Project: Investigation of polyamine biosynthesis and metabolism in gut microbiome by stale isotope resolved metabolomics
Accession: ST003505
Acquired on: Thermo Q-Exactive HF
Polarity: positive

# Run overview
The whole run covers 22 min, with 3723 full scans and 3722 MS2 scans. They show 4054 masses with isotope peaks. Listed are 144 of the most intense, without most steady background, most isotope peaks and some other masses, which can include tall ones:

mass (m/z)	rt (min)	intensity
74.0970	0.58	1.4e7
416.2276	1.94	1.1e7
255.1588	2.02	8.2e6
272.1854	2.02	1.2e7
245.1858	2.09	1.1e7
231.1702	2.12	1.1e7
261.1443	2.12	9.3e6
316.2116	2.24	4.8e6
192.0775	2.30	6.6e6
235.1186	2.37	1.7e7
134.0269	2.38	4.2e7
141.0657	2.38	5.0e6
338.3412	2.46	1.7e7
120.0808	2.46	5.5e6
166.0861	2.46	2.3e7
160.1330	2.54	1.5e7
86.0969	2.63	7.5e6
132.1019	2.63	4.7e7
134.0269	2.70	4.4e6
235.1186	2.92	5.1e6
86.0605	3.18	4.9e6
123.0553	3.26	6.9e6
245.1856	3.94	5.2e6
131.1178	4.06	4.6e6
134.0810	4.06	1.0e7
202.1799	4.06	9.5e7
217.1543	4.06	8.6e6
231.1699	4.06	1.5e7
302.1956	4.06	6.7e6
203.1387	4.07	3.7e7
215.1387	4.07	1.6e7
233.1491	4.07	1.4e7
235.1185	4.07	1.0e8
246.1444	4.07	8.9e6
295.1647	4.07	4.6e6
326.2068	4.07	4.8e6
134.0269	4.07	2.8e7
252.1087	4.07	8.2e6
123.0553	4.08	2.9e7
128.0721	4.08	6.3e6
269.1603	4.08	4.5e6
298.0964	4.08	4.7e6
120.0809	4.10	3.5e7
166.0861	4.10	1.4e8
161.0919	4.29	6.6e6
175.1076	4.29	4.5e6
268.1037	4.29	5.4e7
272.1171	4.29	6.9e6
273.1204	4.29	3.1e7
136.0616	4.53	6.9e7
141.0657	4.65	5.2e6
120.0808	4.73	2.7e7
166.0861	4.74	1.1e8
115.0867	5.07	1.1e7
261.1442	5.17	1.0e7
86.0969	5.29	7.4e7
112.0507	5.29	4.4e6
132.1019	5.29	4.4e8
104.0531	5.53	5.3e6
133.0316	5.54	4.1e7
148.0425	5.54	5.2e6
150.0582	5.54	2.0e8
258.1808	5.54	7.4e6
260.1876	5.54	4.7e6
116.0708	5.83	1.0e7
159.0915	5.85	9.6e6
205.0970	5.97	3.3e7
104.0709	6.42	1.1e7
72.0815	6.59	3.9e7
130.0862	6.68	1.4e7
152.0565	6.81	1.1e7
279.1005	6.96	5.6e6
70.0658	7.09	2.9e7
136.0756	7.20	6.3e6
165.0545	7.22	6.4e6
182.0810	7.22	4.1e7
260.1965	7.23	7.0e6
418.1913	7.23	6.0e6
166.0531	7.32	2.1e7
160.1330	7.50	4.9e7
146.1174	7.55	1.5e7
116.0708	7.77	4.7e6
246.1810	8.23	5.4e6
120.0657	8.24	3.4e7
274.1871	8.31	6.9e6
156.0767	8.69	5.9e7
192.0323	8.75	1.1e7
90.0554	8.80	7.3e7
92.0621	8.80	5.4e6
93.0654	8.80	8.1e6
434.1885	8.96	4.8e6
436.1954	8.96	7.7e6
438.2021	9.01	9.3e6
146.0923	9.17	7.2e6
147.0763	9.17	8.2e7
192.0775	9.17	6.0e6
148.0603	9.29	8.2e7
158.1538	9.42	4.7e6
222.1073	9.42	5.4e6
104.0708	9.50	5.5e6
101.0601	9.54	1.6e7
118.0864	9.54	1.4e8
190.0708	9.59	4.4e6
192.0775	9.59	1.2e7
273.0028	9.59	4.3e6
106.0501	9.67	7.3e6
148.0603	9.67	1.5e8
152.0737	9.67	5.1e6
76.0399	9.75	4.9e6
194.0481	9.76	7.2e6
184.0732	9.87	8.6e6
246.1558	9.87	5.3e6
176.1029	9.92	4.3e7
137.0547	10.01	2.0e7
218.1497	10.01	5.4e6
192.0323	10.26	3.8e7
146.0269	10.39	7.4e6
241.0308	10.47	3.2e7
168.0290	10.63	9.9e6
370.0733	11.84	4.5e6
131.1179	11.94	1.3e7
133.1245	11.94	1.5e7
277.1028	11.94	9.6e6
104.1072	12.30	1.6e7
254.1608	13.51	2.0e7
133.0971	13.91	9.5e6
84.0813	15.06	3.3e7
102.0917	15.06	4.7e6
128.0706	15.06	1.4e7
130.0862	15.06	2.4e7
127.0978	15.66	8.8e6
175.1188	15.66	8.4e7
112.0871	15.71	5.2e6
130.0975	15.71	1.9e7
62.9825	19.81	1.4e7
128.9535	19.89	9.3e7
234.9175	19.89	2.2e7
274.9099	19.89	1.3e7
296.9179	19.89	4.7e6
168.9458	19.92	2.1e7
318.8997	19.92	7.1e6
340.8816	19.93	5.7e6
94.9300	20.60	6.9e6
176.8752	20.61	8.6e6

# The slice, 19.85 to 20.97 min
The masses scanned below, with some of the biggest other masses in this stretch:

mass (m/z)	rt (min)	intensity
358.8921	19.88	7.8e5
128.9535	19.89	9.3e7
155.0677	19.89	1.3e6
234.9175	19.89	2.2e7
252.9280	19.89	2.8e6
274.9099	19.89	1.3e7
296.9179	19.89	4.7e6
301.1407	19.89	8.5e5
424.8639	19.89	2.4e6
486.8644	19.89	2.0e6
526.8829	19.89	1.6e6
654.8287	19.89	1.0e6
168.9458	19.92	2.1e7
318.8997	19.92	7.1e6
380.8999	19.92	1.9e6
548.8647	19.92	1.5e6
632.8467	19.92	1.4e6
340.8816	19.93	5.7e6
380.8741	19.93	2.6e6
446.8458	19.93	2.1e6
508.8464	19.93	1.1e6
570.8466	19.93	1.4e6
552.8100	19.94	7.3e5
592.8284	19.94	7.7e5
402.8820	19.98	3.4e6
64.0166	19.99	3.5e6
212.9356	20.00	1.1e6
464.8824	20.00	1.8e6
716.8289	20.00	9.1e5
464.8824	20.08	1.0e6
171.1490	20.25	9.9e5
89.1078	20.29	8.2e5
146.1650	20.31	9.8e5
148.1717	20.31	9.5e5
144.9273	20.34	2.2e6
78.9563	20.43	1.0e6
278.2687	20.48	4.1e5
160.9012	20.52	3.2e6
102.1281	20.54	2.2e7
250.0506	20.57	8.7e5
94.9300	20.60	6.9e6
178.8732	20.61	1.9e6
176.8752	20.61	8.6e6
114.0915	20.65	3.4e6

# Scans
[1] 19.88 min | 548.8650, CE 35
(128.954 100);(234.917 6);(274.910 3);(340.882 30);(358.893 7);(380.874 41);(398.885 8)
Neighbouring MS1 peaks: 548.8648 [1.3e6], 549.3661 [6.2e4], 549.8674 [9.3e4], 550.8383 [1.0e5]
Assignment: Likely inorganic or metal-containing ion.

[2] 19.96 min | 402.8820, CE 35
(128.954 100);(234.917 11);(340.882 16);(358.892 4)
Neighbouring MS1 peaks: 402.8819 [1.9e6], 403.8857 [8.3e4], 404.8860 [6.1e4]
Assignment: Likely inorganic or metal-containing ion.

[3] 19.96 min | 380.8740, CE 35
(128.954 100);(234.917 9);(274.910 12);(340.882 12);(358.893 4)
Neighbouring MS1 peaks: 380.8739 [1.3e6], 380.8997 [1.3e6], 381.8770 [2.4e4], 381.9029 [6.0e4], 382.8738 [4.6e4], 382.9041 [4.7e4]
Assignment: Likely inorganic or metal-containing ion.

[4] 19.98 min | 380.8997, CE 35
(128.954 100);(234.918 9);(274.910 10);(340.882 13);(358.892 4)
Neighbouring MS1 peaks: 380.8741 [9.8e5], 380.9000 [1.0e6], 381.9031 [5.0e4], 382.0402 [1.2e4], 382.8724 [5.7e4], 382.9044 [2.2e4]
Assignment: Likely inorganic or metal-containing ion.

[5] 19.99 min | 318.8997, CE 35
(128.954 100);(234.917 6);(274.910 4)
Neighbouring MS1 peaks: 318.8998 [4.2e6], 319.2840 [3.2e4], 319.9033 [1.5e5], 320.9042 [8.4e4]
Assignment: Likely inorganic or metal-containing ion. This scan alone may not settle the call.

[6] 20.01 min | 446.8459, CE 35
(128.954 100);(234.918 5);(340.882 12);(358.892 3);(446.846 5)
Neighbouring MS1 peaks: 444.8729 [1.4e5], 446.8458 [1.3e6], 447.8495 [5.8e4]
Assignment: Likely inorganic or metal-containing ion.

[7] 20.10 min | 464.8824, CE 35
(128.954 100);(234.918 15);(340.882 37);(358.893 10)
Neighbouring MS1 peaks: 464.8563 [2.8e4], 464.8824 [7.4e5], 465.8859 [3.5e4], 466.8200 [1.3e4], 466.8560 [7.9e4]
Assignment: Likely inorganic or metal-containing ion.

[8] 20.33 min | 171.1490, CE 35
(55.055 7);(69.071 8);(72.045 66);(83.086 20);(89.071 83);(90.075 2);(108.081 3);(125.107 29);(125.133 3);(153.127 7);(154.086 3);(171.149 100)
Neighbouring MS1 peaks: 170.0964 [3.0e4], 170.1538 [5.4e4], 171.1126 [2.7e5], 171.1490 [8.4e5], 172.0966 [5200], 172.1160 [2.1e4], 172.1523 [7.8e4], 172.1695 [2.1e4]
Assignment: Likely formula C9H18N2O ([M+H]+, ion C9H19N2O+).
Candidates for C9H18N2O [M+H]+, with the chance of each:
  3-Cyclohexyl-1,1-dimethylurea, CN(C)C(=O)NC1CCCCC1, p=0.27
  something else, p=0.73

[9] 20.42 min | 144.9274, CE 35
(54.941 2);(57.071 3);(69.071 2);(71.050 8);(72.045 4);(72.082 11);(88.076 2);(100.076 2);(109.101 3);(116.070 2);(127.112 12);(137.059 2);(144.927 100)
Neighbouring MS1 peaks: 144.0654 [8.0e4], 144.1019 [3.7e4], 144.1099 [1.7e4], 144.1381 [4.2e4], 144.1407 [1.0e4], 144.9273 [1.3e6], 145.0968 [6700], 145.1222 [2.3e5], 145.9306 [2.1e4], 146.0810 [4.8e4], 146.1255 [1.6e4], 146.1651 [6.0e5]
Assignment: Not annotated.

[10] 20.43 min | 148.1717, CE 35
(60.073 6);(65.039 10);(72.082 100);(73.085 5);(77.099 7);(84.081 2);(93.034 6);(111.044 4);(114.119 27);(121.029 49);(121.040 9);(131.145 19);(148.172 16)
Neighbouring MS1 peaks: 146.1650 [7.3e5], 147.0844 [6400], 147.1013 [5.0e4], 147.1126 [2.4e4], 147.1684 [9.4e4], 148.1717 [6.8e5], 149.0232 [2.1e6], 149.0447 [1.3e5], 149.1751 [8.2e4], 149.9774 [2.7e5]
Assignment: [M+H]+ of C7H19N3, probably spermidine, NCCCCNCCCN. Likely class: Organonitrogen compounds. What was isolated is the M+2 isotope of that ion.

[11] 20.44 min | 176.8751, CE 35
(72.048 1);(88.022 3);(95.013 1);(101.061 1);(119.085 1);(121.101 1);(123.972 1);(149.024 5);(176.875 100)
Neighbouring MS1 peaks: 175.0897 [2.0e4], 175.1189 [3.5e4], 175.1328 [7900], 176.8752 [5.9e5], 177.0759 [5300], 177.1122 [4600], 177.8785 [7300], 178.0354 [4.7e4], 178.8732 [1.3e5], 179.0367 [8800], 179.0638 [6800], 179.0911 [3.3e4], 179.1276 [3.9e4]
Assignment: No annotation.

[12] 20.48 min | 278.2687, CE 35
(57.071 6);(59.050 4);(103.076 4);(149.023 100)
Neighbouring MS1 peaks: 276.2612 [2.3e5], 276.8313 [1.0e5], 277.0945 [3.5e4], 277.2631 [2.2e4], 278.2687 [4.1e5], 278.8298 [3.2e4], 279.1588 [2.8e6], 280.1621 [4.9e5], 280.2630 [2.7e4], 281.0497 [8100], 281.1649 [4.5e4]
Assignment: The ion is C15H36NO3+. Another ion of the same compound would help confirm this.

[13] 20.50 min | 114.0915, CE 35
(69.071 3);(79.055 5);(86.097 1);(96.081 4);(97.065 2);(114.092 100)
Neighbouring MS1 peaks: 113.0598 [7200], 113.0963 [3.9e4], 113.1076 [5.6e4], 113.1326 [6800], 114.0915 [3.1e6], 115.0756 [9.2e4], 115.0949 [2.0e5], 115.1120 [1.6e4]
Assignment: [M+H]+ of C6H11NO, probably Caprolactam, OC1=NCCCCC1.
Candidates for C6H11NO [M+H]+, with the chance of each:
  Caprolactam, OC1=NCCCCC1, p=0.71
  something else, p=0.29

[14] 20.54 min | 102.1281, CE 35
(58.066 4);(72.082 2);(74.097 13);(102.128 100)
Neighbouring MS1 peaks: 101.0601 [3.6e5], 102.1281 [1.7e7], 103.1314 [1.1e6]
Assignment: [M+H]+ of C6H15N, probably Triethylamine, CCN(CC)CC.
Candidates for C6H15N [M+H]+, with the chance of each:
  Triethylamine, CCN(CC)CC, p=0.77
  something else, p=0.23

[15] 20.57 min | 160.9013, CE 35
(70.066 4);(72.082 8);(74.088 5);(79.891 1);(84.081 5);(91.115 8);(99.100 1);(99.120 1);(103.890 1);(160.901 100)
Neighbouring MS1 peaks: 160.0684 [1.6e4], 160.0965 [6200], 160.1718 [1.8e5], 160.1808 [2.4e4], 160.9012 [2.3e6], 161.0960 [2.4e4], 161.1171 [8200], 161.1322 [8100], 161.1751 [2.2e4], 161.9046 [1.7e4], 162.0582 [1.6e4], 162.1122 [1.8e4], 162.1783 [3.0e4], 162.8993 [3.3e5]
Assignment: No confident match or formula.

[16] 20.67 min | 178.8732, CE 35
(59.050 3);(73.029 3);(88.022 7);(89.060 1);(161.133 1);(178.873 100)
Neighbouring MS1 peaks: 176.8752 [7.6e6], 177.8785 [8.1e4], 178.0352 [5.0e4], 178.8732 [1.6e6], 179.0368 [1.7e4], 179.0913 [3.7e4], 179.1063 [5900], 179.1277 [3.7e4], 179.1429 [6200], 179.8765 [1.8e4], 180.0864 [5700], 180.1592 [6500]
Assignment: No confident match or formula.

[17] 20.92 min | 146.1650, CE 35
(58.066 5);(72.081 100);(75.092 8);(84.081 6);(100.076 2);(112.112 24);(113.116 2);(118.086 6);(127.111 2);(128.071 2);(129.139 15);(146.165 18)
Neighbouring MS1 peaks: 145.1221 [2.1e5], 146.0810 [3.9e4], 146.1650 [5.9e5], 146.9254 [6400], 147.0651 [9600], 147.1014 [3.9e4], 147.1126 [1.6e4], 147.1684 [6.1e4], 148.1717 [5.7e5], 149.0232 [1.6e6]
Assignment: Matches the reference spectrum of spermidine. Formula C7H19N3, ion [M+H]+, structure C(CCCN)NCCCN. Stereochemistry is not determined.

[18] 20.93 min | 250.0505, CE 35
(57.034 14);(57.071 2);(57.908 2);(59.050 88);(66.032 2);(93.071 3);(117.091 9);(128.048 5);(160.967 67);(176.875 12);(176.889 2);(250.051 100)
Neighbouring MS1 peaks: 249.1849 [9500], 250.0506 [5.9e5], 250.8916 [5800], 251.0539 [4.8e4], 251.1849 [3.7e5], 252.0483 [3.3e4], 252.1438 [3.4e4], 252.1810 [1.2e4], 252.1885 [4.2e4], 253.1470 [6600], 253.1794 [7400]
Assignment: The ion is C7H17KNO4S+. Another ion of the same compound would help confirm this.

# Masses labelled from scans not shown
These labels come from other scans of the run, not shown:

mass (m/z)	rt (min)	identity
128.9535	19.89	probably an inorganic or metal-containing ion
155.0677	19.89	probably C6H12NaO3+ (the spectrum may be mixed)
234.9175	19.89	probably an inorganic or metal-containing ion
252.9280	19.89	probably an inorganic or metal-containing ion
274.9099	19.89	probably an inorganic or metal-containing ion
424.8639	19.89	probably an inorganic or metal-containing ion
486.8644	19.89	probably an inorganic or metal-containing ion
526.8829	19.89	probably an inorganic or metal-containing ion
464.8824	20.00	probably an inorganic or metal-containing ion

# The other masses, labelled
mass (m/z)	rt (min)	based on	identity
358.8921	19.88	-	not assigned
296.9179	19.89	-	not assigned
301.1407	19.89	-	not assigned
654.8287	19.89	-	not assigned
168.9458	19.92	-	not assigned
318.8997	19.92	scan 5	probably an inorganic or metal-containing ion
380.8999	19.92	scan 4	probably an inorganic or metal-containing ion
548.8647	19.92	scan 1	probably an inorganic or metal-containing ion
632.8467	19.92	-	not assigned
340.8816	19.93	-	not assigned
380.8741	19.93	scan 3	probably an inorganic or metal-containing ion
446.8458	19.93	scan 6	probably an inorganic or metal-containing ion
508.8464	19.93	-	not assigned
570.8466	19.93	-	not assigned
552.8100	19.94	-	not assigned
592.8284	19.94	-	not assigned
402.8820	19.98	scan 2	probably an inorganic or metal-containing ion
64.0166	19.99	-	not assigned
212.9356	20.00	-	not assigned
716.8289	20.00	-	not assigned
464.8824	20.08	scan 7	probably an inorganic or metal-containing ion
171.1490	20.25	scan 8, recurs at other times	probably C9H18N2O [M+H]+ (perhaps background, or a peak's tail)
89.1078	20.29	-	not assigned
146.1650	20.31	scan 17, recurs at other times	putatively spermidine, C7H19N3 [M+H]+ (perhaps background, or a peak's tail)
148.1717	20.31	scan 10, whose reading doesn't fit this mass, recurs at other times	not assigned (perhaps background, or a peak's tail)
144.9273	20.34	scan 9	not assigned
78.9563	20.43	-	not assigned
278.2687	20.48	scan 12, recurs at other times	probably C15H36NO3+ (perhaps background, or a peak's tail)
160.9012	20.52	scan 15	not assigned
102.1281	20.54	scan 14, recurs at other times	likely Triethylamine, C6H15N [M+H]+, usually a lab contaminant (perhaps background, or a peak's tail)
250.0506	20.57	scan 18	probably C7H17KNO4S+
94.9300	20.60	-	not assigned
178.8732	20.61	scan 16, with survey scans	probably an isotope peak of 176.8752
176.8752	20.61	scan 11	not assigned
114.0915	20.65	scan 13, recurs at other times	likely Caprolactam, C6H11NO [M+H]+, usually a lab contaminant (perhaps background, or a peak's tail)